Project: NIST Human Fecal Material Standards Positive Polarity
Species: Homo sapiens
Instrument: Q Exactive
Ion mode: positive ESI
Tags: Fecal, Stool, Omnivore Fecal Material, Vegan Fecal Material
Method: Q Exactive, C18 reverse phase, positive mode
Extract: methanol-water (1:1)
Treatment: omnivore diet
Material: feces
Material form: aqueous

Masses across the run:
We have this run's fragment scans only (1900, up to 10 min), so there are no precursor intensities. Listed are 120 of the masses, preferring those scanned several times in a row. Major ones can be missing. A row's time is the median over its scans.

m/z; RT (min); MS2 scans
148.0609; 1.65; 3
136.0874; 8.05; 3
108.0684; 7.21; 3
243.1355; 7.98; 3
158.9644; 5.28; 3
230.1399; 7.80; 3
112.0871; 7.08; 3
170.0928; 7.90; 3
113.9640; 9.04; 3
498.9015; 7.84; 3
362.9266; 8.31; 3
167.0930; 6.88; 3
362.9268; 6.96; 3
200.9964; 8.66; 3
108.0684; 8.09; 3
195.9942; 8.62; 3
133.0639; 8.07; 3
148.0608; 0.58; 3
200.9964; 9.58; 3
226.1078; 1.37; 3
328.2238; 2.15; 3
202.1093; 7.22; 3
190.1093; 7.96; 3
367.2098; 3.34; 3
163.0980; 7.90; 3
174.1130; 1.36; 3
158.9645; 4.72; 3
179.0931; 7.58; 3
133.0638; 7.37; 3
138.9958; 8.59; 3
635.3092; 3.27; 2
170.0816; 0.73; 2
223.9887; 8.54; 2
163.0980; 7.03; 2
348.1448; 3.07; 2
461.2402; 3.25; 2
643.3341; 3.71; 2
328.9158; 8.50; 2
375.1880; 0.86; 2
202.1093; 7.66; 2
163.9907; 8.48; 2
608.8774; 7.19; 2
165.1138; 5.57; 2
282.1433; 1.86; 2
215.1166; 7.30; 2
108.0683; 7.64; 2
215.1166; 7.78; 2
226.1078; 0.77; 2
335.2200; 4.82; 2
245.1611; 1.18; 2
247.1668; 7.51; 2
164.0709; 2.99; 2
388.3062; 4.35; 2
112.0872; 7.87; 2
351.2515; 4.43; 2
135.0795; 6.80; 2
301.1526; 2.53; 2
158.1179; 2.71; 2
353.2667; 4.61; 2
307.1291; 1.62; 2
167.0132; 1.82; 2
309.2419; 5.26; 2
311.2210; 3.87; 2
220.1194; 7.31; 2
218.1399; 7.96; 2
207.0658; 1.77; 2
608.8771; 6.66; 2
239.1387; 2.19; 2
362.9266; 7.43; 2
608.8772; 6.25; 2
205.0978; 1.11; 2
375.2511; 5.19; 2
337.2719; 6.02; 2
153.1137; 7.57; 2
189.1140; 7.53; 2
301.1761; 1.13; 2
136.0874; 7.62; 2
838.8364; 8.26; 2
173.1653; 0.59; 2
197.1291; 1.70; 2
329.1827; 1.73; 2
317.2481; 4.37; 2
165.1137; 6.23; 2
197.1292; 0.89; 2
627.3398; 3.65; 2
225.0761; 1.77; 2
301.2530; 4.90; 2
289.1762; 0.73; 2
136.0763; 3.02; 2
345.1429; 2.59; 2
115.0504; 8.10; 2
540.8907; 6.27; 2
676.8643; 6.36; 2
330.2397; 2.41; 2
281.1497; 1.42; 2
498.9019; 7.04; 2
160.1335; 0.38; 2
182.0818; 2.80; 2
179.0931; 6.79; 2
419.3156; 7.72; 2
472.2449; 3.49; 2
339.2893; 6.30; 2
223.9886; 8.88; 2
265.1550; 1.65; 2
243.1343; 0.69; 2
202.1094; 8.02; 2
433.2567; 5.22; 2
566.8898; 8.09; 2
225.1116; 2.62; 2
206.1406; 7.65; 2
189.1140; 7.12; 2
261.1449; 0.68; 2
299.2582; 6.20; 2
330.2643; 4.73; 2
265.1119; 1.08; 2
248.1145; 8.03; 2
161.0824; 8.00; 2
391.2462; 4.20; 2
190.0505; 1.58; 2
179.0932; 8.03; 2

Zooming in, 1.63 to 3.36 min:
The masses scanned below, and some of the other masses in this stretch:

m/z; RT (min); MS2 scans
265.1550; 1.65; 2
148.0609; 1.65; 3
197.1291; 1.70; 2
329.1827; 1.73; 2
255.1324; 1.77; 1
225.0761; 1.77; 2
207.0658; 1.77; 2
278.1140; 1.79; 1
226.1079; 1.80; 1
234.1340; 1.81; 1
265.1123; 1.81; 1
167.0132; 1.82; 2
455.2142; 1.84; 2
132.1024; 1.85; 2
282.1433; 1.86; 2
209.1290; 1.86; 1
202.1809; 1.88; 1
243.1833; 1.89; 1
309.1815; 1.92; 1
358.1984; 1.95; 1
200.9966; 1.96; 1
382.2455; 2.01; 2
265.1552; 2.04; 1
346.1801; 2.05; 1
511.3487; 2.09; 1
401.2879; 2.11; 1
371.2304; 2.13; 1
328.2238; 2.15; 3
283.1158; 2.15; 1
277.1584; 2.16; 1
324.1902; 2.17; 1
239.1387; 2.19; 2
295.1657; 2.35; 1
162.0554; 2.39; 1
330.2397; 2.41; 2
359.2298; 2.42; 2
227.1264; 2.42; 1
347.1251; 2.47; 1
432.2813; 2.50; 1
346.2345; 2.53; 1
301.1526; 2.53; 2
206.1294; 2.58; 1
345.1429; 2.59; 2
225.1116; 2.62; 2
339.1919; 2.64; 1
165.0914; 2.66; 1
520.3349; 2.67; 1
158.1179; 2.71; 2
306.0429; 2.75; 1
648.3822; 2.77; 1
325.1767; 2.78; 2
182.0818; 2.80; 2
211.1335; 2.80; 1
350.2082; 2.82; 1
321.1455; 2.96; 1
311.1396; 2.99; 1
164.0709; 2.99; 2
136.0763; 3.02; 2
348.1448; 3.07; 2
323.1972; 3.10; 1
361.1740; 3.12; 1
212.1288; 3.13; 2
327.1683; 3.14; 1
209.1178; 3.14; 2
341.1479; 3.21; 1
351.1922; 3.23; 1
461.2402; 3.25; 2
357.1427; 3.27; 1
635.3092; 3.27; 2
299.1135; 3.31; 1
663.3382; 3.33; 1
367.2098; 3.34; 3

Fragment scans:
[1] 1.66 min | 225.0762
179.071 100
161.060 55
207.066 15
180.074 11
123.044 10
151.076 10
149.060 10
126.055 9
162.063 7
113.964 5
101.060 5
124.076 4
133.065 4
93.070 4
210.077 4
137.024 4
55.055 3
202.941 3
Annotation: Likely formula C11H12O5 ([M+H]+, ion C11H13O5+).
Assigned peaks: m/z 101.060 C5H9O2+ (loss of C6H4O3) | m/z 123.044 C7H7O2+ (loss of C4H6O3) | m/z 149.060 C9H9O2+ (loss of C2H4O3) | m/z 151.076 C9H11O2+ (loss of C2H2O3) | m/z 161.060 C10H9O2+ (loss of CH2O2 + H2O) | m/z 179.071 C10H11O3+ (loss of CH2O2) | m/z 207.066 C11H11O4+ (loss of H2O)

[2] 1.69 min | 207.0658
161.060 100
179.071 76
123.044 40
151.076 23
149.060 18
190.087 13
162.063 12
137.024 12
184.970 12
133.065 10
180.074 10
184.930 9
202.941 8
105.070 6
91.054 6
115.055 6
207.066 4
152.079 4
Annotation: Comes out with scan 1, and the two masses fit one molecule, C11H12O5, as [M+H]+ there and [M+H-H2O]+ here. The ion is then C11H11O4+.
Assigned peaks: m/z 91.054 C7H7+ (loss of C4H4O4) | m/z 105.070 C8H9+ (loss of C3H2O4) | m/z 115.055 C9H7+ (loss of C2H4O4) | m/z 123.044 C7H7O2+ (loss of C4H4O2) | m/z 133.065 C9H9O+ (loss of C2H2O3) | m/z 137.024 C7H5O3+ (loss of C4H6O) | m/z 149.060 C9H9O2+ (loss of C2H2O2) | m/z 151.076 C9H11O2+ (loss of C2O2) | m/z 161.060 C10H9O2+ (loss of CH2O2) | m/z 179.071 C10H11O3+ (loss of CO) | m/z 207.066 C11H11O4+ precursor

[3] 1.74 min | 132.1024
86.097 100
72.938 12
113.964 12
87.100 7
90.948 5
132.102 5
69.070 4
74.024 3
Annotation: The ion is C6H14NO2+. Likely class: Carboxylic acids and derivatives. Possibly formed in the source.
Assigned peaks: m/z 69.070 C5H9+ (loss of CH5NO2) | m/z 86.097 C5H12N+ (loss of CH2O2) | m/z 132.102 C6H14NO2+ precursor

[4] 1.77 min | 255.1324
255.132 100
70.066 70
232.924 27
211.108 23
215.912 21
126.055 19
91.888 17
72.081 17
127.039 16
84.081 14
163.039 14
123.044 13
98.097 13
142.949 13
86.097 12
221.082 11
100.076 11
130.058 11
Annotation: The ion is C10H20N2NaO4+. Another ion of the same compound would help confirm this.
Assigned peaks: m/z 70.066 C4H8N+ (loss of C6H12NNaO4) | m/z 72.081 C4H10N+ (loss of C6H10NNaO4) | m/z 84.081 C5H10N+ (loss of C5H10NNaO4) | m/z 86.097 C5H12N+ (loss of C5H8NNaO4) | m/z 98.097 C6H12N+ (loss of C4H8NNaO4) | m/z 100.076 C5H10NO+ (loss of C5H10NNaO3) | m/z 123.044 C7H7O2+ | m/z 126.055 C6H8NO2+ | m/z 127.039 C6H7O3+ | m/z 255.132 C10H20N2NaO4+ precursor

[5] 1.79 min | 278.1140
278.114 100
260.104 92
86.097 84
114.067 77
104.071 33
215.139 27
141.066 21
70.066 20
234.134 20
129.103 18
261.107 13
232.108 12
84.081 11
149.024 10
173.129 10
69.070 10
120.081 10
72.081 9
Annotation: The ion is C13H16N3O4+.
Assigned peaks: m/z 69.070 C5H9+ | m/z 70.066 C4H8N+ | m/z 72.081 C4H10N+ | m/z 84.081 C5H10N+ (loss of C8H6N2O4) | m/z 86.097 C5H12N+ (loss of C8H4N2O4) | m/z 104.071 C4H10NO2+ (loss of C9H6N2O2) | m/z 114.067 C4H8N3O+ (loss of C9H8O3) | m/z 120.081 C8H10N+ (loss of C5H6N2O4) | m/z 141.066 C6H9N2O2+ (loss of C7H7NO2) | m/z 149.024 C8H5O3+ (loss of C5H11N3O) | m/z 232.108 C12H14N3O2+ (loss of CH2O2) | m/z 260.104 C13H14N3O3+ (loss of H2O) | m/z 278.114 C13H16N3O4+ precursor

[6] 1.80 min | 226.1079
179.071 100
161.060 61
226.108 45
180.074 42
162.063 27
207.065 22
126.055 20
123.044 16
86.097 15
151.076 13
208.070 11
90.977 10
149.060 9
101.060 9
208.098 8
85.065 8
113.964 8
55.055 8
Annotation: The ion is C11H16NO4+.
Assigned peaks: m/z 55.055 C4H7+ (loss of C7H9NO4) | m/z 85.065 C5H9O+ (loss of C6H7NO3) | m/z 86.097 C5H12N+ (loss of C6H4O4) | m/z 101.060 C5H9O2+ (loss of C6H7NO2) | m/z 123.044 C7H7O2+ (loss of C4H9NO2) | m/z 126.055 C6H8NO2+ (loss of C5H8O2) | m/z 149.060 C9H9O2+ (loss of C2H7NO2) | m/z 151.076 C9H11O2+ (loss of C2H5NO2) | m/z 161.060 C10H9O2+ | m/z 179.071 C10H11O3+ (loss of CH5NO) | m/z 208.098 C11H14NO3+ (loss of H2O) | m/z 226.108 C11H16NO4+ precursor

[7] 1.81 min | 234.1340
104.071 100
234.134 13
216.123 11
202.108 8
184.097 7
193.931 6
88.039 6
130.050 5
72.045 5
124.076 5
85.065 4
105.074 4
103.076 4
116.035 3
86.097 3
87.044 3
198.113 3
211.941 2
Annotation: The ion is C10H20NO5+.
Assigned peaks: m/z 72.045 C3H6NO+ (loss of C7H14O4) | m/z 85.065 C5H9O+ (loss of C5H11NO4) | m/z 88.039 C3H6NO2+ (loss of C7H14O3) | m/z 104.071 C4H10NO2+ (loss of C6H10O3) | m/z 124.076 C7H10NO+ | m/z 130.050 C5H8NO3+ (loss of C5H12O2) | m/z 184.097 C9H14NO3+ | m/z 202.108 C9H16NO4+ (loss of CH4O) | m/z 216.123 C10H18NO4+ (loss of H2O) | m/z 234.134 C10H20NO5+ precursor

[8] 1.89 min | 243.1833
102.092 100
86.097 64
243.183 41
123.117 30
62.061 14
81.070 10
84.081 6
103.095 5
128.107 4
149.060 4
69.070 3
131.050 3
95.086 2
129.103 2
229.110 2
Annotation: Low-mass fragments fit 123.117 C9H15+, 102.092 C5H12NO+, 86.097 C5H12N+, 84.081 C5H10N+, 81.070 C6H9+, 62.061 C2H8NO+. Commonly read as 86.097 (leucine or isoleucine immonium), though other structures fit.

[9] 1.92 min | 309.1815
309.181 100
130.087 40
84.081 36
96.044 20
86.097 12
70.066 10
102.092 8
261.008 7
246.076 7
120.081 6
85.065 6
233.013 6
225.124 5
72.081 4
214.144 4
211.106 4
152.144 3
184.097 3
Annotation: Best ion formula, uncertain: C16H25N2O4+.
Assigned peaks: m/z 70.066 C4H8N+ | m/z 72.081 C4H10N+ | m/z 84.081 C5H10N+ | m/z 85.065 C5H9O+ | m/z 86.097 C5H12N+ | m/z 96.044 C5H6NO+ | m/z 102.092 C5H12NO+ | m/z 120.081 C8H10N+ (loss of C8H15NO4) | m/z 130.087 C6H12NO2+ (loss of C10H13NO2) | m/z 152.144 C10H18N+ (loss of C6H7NO4) | m/z 184.097 C9H14NO3+ (loss of C7H11NO) | m/z 214.144 C11H20NO3+ (loss of C5H5NO) | m/z 225.124 C11H17N2O3+ (loss of C5H8O) | m/z 309.181 C16H25N2O4+ precursor

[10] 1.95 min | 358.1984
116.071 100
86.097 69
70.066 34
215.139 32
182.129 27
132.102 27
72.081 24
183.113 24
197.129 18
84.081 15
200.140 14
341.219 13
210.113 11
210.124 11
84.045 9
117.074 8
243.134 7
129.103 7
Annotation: Likely formula C16H27N3O6 ([M+H]+, ion C16H28N3O6+). Likely class: Carboxylic acids and derivatives.
Possible structures for C16H27N3O6 [M+H]+ (probability): Glu-Ile-Pro, CCC(C)C(NC(=O)C(N)CCC(=O)O)C(=O)N1CCCC1C(=O)O 0.23 | Glu-Leu-Pro, CC(C)CC(NC(=O)C(N)CCC(=O)O)C(=O)N1CCCC1C(=O)O 0.11 | not listed 0.66
Assigned peaks: m/z 70.066 C4H8N+ | m/z 72.081 C4H10N+ | m/z 84.045 C4H6NO+ | m/z 84.081 C5H10N+ | m/z 86.097 C5H12N+ | m/z 116.071 C5H10NO2+ | m/z 129.103 C6H13N2O+ | m/z 132.102 C6H14NO2+ | m/z 182.129 C9H16N3O+ (loss of C7H12O5) | m/z 183.113 C9H15N2O2+ (loss of C7H13NO4) | m/z 197.129 C10H17N2O2+ (loss of C6H11NO4) | m/z 200.140 C9H18N3O2+ (loss of C7H10O4) | m/z 210.113 C11H16NO3+ (loss of C5H12N2O3) | m/z 210.124 C10H16N3O2+ (loss of C6H12O4) | m/z 215.139 C10H19N2O3+ (loss of C6H9NO3)

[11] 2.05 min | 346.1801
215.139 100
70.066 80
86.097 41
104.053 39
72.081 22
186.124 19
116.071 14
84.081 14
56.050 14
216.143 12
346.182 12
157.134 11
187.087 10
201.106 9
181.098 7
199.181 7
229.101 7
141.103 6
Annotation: Likely formula C15H27N3O4S ([M+H]+, ion C15H28N3O4S+).
Possible structures for C15H27N3O4S [M+H]+ (probability): Met-Pro-Val, CSCCC(N)C(=O)N1CCCC1C(=O)NC(C(=O)O)C(C)C 0.32 | not listed 0.68
Assigned peaks: m/z 56.050 C3H6N+ | m/z 70.066 C4H8N+ | m/z 72.081 C4H10N+ | m/z 84.081 C5H10N+ | m/z 86.097 C5H12N+ | m/z 104.053 C4H10NS+ | m/z 116.071 C5H10NO2+ | m/z 141.103 C7H13N2O+ | m/z 157.134 C8H17N2O+ (loss of C7H11NO3S) | m/z 181.098 C9H13N2O2+ (loss of C6H15NO2S) | m/z 186.124 C8H16N3O2+ (loss of C7H12O2S) | m/z 187.087 C11H11N2O+ | m/z 199.181 C11H23N2O+ (loss of C4H5NO3S) | m/z 201.106 C9H17N2OS+ (loss of C6H11NO3) | m/z 215.139 C10H19N2O3+ (loss of C5H9NOS) | m/z 229.101 C10H17N2O2S+ (loss of C5H11NO2) | m/z 346.182 C15H28N3O4S+ precursor

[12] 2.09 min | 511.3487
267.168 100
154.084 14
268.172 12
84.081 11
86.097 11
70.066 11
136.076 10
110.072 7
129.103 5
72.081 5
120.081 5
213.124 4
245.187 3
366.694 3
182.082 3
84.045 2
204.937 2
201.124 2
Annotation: Best ion formula, uncertain: C24H48N4NaO6+. Another ion of the same compound would help confirm this.
Assigned peaks: m/z 70.066 C4H8N+ | m/z 72.081 C4H10N+ | m/z 84.081 C5H10N+ | m/z 86.097 C5H12N+ | m/z 110.072 C5H8N3+ | m/z 120.081 C8H10N+ | m/z 129.103 C6H13N2O+ | m/z 136.076 C8H10NO+ | m/z 154.084 C6H13NNaO2+ | m/z 213.124 C10H17N2O3+ | m/z 267.168 C12H24N2NaO3+

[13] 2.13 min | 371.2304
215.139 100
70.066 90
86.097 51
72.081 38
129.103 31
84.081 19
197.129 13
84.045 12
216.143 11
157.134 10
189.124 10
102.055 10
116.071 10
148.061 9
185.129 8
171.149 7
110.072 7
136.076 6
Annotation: Likely formula C17H30N4O5 ([M+H]+, ion C17H31N4O5+).
Possible structures for C17H30N4O5 [M+H]+ (probability): CC(C)C(NC(=O)C1CCCN1C(=O)C(NC(=O)CN)C(C)C)C(=O)O (in silico) 0.13 | CCC(C)C(NC(N)=O)C(=O)N1CCCC1C(=O)NC(C(=O)O)C(C)C (in silico) 0.03 | not listed 0.84
Assigned peaks: m/z 70.066 C4H8N+ | m/z 72.081 C4H10N+ | m/z 84.045 C4H6NO+ | m/z 84.081 C5H10N+ | m/z 86.097 C5H12N+ | m/z 102.055 C4H8NO2+ | m/z 110.072 C5H8N3+ | m/z 116.071 C5H10NO2+ | m/z 129.103 C6H13N2O+ | m/z 136.076 C8H10NO+ | m/z 148.061 C5H10NO4+ | m/z 157.134 C8H17N2O+ | m/z 171.149 C9H19N2O+ | m/z 185.129 C9H17N2O2+ (loss of C8H14N2O3) | m/z 189.124 C8H17N2O3+ (loss of C9H14N2O2) | m/z 197.129 C10H17N2O2+ (loss of C7H14N2O3) | m/z 215.139 C10H19N2O3+ (loss of C7H12N2O2)

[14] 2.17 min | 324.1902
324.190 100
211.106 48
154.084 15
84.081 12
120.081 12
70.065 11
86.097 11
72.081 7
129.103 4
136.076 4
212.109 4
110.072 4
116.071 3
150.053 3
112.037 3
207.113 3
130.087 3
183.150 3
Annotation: Likely formula C14H27N3O4 ([M+Na]+, ion C14H27N3NaO4+).
Assigned peaks: m/z 70.065 C4H8N+ | m/z 72.081 C4H10N+ | m/z 84.081 C5H10N+ | m/z 86.097 C5H12N+ | m/z 110.072 C5H8N3+ | m/z 112.037 C3H7NNaO2+ | m/z 116.071 C5H10NO2+ | m/z 120.081 C8H10N+ | m/z 129.103 C6H13N2O+ (loss of C8H14NNaO3) | m/z 130.087 C6H12NO2+ (loss of C8H15N2NaO2) | m/z 136.076 C8H10NO+ | m/z 150.053 C6H9NNaO2+ (loss of C8H18N2O2) | m/z 154.084 C6H13NNaO2+ (loss of C8H14N2O2) | m/z 183.150 C10H19N2O+ (loss of C4H8NNaO3) | m/z 207.113 C11H15N2O2+ | m/z 211.106 C8H16N2NaO3+ (loss of C6H11NO) | m/z 324.190 C14H27N3NaO4+ precursor

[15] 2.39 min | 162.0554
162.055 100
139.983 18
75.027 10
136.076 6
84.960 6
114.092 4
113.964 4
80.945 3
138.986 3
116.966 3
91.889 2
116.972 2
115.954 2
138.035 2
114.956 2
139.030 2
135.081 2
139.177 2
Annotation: Best ion formula, uncertain: C9H8NO2+. This spectrum alone may not be enough to confirm it.

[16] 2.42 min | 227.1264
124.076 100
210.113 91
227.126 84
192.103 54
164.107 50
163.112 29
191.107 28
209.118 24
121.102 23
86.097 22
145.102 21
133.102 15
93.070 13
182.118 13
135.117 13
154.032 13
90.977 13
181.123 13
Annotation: Low-mass fragments fit 163.112 C11H15O+, 135.117 C10H15+, 133.102 C10H13+, 121.102 C9H13+, 93.070 C7H9+, 86.097 C5H12N+. Commonly read as 86.097 (leucine or isoleucine immonium), though other structures fit.

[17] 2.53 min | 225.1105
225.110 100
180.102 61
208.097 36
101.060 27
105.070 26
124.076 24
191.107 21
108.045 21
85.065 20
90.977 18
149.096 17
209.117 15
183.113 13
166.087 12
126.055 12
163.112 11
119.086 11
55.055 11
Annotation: Best ion formula, uncertain: C10H18NaO4+. This spectrum alone may not be enough to confirm it.

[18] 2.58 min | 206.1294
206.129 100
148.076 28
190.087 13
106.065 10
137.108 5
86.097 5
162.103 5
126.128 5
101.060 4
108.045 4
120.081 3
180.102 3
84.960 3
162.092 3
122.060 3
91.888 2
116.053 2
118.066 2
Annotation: Best ion formula, uncertain: C11H16N3O+. This spectrum alone may not be enough to confirm it.
Possible structures for C11H15N3O [M+H]+ (probability): 2-(2-amino-5,6-dimethylbenzimidazol-1-yl)ethanol, Cc1cc2nc(N)n(CCO)c2cc1C 0.41 | not listed 0.59
Assigned peaks: m/z 86.097 C5H12N+ (loss of C6H4N2O) | m/z 106.065 C7H8N+ (loss of C4H8N2O) | m/z 108.045 C6H6NO+ (loss of C5H10N2) | m/z 118.066 C8H8N+ (loss of C3H8N2O) | m/z 120.081 C8H10N+ (loss of C3H6N2O) | m/z 122.060 C7H8NO+ (loss of C4H8N2) | m/z 137.108 C8H13N2+ (loss of C3H3NO) | m/z 148.076 C9H10NO+ (loss of C2H6N2) | m/z 162.092 C10H12NO+ (loss of CH4N2) | m/z 162.103 C9H12N3+ (loss of C2H4O) | m/z 206.129 C11H16N3O+ precursor

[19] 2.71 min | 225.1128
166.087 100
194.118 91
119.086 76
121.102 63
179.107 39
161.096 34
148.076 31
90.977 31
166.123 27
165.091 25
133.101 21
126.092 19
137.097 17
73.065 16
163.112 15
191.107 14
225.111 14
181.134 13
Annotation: Likely formula C12H16O4 ([M+H]+, ion C12H17O4+).

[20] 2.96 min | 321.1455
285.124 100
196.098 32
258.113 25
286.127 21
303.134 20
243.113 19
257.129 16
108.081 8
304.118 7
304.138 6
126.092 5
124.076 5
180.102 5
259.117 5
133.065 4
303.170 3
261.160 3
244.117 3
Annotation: Best ion formula, uncertain: C16H21N2O5+.
Assigned peaks: m/z 108.081 C7H10N+ | m/z 124.076 C7H10NO+ (loss of C9H11NO4) | m/z 126.092 C7H12NO+ (loss of C9H9NO4) | m/z 133.065 C9H9O+ (loss of C7H12N2O4) | m/z 180.102 C10H14NO2+ (loss of C6H7NO3) | m/z 196.098 C10H14NO3+ (loss of C6H7NO2) | m/z 243.113 C14H15N2O2+ (loss of C2H6O3) | m/z 257.129 C15H17N2O2+ (loss of CH2O2 + H2O) | m/z 258.113 C15H16NO3+ (loss of CH5NO2) | m/z 285.124 C16H17N2O3+ (loss of 2 H2O) | m/z 303.134 C16H19N2O4+ (loss of H2O) | m/z 304.118 C16H18NO5+ (loss of NH3)

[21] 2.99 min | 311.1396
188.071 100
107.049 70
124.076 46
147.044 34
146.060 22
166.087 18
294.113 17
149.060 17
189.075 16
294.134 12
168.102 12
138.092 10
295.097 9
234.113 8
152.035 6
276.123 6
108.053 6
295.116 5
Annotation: Likely formula C18H18N2O3 ([M+H]+, ion C18H19N2O3+).
Possible structures for C18H18N2O3 [M+H]+ (probability): O=C(O)C(Cc1c[nH]c2ccccc12)NCc1ccc(O)cc1 0.10 | O=C(O)C(Cc1c[nH]c2ccccc12)NCc1ccccc1O 0.03 | not listed 0.87
Assigned peaks: m/z 107.049 C7H7O+ | m/z 124.076 C7H10NO+ (loss of C11H9NO2) | m/z 138.092 C8H12NO+ (loss of C10H7NO2) | m/z 146.060 C9H8NO+ (loss of C9H11NO2) | m/z 147.044 C9H7O2+ (loss of C9H12N2O) | m/z 149.060 C9H9O2+ (loss of C9H10N2O) | m/z 152.035 C7H6NO3+ (loss of C11H13N) | m/z 166.087 C9H12NO2+ (loss of C9H7NO) | m/z 168.102 C9H14NO2+ (loss of C9H5NO) | m/z 188.071 C11H10NO2+ (loss of C7H9NO) | m/z 234.113 C13H16NO3+ (loss of C5H3N) | m/z 294.113 C18H16NO3+ (loss of NH3)

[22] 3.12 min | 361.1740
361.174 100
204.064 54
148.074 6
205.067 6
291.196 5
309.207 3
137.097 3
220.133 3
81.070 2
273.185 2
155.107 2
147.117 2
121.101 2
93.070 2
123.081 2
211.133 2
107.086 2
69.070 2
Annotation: The ion is C17H26N2NaO5+. Another ion of the same compound would help confirm this.
Assigned peaks: m/z 81.070 C6H9+ | m/z 137.097 C9H13O+ | m/z 148.074 C7H11NNaO+ | m/z 155.107 C9H15O2+ | m/z 204.064 C9H11NNaO3+ (loss of C8H15NO2) | m/z 220.133 C13H18NO2+ (loss of C4H8NNaO3) | m/z 361.174 C17H26N2NaO5+ precursor

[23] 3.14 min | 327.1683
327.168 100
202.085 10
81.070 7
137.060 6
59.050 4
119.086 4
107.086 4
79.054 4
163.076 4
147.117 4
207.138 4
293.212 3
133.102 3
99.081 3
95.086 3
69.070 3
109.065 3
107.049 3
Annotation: The ion is C17H24N2NaO3+. Another ion of the same compound would help confirm this.
Assigned peaks: m/z 59.050 C3H7O+ | m/z 69.070 C5H9+ | m/z 79.054 C6H7+ | m/z 81.070 C6H9+ | m/z 95.086 C7H11+ | m/z 99.081 C6H11O+ | m/z 107.049 C7H7O+ | m/z 107.086 C8H11+ | m/z 109.065 C7H9O+ | m/z 119.086 C9H11+ | m/z 133.102 C10H13+ (loss of C7H11N2NaO3) | m/z 137.060 C8H9O2+ (loss of C9H15N2NaO) | m/z 147.117 C11H15+ (loss of C6H9N2NaO3) | m/z 163.076 C10H11O2+ (loss of C7H13N2NaO) | m/z 202.085 C10H13NNaO2+ (loss of C7H11NO) | m/z 207.138 C13H19O2+ (loss of C4H5N2NaO) | m/z 327.168 C17H24N2NaO3+ precursor

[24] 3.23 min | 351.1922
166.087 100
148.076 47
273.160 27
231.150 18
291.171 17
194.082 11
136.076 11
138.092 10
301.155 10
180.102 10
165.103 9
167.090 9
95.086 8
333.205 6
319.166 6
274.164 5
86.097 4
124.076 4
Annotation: Best ion formula, uncertain: C18H27N2O5+.
Assigned peaks: m/z 86.097 C5H12N+ | m/z 95.086 C7H11+ | m/z 124.076 C7H10NO+ | m/z 136.076 C8H10NO+ | m/z 138.092 C8H12NO+ | m/z 148.076 C9H10NO+ | m/z 165.103 C9H13N2O+ (loss of C9H14O4) | m/z 166.087 C9H12NO2+ (loss of C9H15NO3) | m/z 180.102 C10H14NO2+ (loss of C8H13NO3) | m/z 194.082 C10H12NO3+ (loss of C8H15NO2) | m/z 231.150 C14H19N2O+ (loss of C4H8O4) | m/z 273.160 C16H21N2O2+ (loss of C2H6O3) | m/z 291.171 C16H23N2O3+ (loss of C2H4O2) | m/z 301.155 C17H21N2O3+ | m/z 319.166 C17H23N2O4+ (loss of CH4O)

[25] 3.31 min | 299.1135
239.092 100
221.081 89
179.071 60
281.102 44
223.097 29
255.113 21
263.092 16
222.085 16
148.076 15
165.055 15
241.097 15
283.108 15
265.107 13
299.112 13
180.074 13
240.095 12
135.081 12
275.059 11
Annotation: Likely formula C14H18O7 ([M+H]+, ion C14H19O7+).
Assigned peaks: m/z 135.081 C9H11O+ (loss of C5H8O6) | m/z 165.055 C9H9O3+ (loss of C5H10O4) | m/z 179.071 C10H11O3+ (loss of C4H8O4) | m/z 221.081 C12H13O4+ (loss of C2H6O3) | m/z 223.097 C12H15O4+ (loss of C2H4O3) | m/z 239.092 C12H15O5+ (loss of C2H4O2) | m/z 263.092 C14H15O5+ (loss of 2 H2O) | m/z 281.102 C14H17O6+ (loss of H2O) | m/z 299.112 C14H19O7+ precursor

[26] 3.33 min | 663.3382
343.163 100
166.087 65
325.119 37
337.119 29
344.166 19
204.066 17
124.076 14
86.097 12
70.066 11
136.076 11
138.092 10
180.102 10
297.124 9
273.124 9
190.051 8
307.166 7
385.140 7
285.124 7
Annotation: Likely formula C17H24N2O4 ([2M+Na]+, ion C34H48N4NaO8+). Another ion of the same compound would help confirm this.
Assigned peaks: m/z 70.066 C4H8N+ | m/z 86.097 C5H12N+ | m/z 124.076 C7H10NO+ | m/z 136.076 C8H10NO+ | m/z 138.092 C8H12NO+ | m/z 166.087 C9H12NO2+ | m/z 180.102 C10H14NO2+ | m/z 190.051 C10H8NO3+ | m/z 204.066 C11H10NO3+ | m/z 273.124 C15H17N2O3+ | m/z 285.124 C16H17N2O3+ | m/z 297.124 C17H17N2O3+ | m/z 307.166 C16H23N2O4+ | m/z 325.119 C18H17N2O4+ | m/z 337.119 C19H17N2O4+ | m/z 343.163 C17H24N2NaO4+ | m/z 385.140 C20H21N2O6+

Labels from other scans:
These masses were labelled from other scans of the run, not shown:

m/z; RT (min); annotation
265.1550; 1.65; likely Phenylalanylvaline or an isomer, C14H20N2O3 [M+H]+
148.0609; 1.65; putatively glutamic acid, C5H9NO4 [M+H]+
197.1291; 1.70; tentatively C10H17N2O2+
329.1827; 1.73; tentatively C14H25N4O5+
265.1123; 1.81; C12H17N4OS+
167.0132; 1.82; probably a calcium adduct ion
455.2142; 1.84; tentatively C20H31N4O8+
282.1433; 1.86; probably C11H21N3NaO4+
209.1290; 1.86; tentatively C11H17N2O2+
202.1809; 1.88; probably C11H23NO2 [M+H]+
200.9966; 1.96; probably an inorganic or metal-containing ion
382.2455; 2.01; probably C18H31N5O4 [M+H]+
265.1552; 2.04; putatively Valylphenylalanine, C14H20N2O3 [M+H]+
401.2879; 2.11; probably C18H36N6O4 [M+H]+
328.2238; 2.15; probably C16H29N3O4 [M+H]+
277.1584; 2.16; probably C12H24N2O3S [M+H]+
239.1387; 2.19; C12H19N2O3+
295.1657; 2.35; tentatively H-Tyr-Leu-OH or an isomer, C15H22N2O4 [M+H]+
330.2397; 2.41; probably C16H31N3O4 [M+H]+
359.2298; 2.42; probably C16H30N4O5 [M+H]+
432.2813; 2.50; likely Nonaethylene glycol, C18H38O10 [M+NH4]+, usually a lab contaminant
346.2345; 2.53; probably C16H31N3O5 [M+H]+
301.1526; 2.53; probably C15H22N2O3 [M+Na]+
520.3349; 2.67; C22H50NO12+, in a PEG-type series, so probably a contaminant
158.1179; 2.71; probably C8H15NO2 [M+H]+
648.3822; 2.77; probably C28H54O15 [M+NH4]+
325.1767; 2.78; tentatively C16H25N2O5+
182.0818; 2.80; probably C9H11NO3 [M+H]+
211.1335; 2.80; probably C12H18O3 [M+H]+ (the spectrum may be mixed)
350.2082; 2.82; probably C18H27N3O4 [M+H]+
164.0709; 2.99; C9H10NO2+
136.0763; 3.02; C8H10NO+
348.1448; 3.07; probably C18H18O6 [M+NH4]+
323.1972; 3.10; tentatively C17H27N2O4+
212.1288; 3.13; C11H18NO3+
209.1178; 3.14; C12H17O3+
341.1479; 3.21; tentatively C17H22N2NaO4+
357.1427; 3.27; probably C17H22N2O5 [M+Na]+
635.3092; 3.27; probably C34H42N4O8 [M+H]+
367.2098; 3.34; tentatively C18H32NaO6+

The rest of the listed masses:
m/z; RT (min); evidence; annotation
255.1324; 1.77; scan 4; probably C10H20N2NaO4+
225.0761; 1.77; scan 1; probably C11H12O5 [M+H]+
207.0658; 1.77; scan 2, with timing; probably [M+H-H2O]+ of the molecule that gives 225.0761 (C11H12O5)
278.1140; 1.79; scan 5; C13H16N3O4+
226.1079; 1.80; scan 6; C11H16NO4+
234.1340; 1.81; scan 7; C10H20NO5+
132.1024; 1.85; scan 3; C6H14NO2+
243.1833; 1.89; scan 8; not assigned
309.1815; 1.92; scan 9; tentatively C16H25N2O4+
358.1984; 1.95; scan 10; probably C16H27N3O6 [M+H]+
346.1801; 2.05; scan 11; probably C15H27N3O4S [M+H]+
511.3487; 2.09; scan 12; tentatively C24H48N4NaO6+
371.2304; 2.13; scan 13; probably C17H30N4O5 [M+H]+
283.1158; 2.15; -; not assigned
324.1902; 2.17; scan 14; probably C14H27N3O4 [M+Na]+
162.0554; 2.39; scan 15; tentatively C9H8NO2+
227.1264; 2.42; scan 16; not assigned
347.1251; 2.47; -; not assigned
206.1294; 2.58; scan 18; tentatively C11H16N3O+
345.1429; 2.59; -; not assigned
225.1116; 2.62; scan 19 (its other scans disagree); probably C12H16O4 [M+H]+
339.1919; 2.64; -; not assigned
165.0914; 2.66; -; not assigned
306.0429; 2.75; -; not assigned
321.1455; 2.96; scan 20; tentatively C16H21N2O5+
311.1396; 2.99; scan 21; probably C18H18N2O3 [M+H]+
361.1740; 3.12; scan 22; probably C17H26N2NaO5+
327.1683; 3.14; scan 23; probably C17H24N2NaO3+
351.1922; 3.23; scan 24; tentatively C18H27N2O5+
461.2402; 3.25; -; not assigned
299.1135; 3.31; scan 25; probably C14H18O7 [M+H]+
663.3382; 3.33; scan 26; probably C17H24N2O4 [2M+Na]+

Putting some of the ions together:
- At 1.77 min, 2 masses probably come from one molecule, C11H12O5: 225.0761 [M+H]+ and 207.0658 [M+H-H2O]+.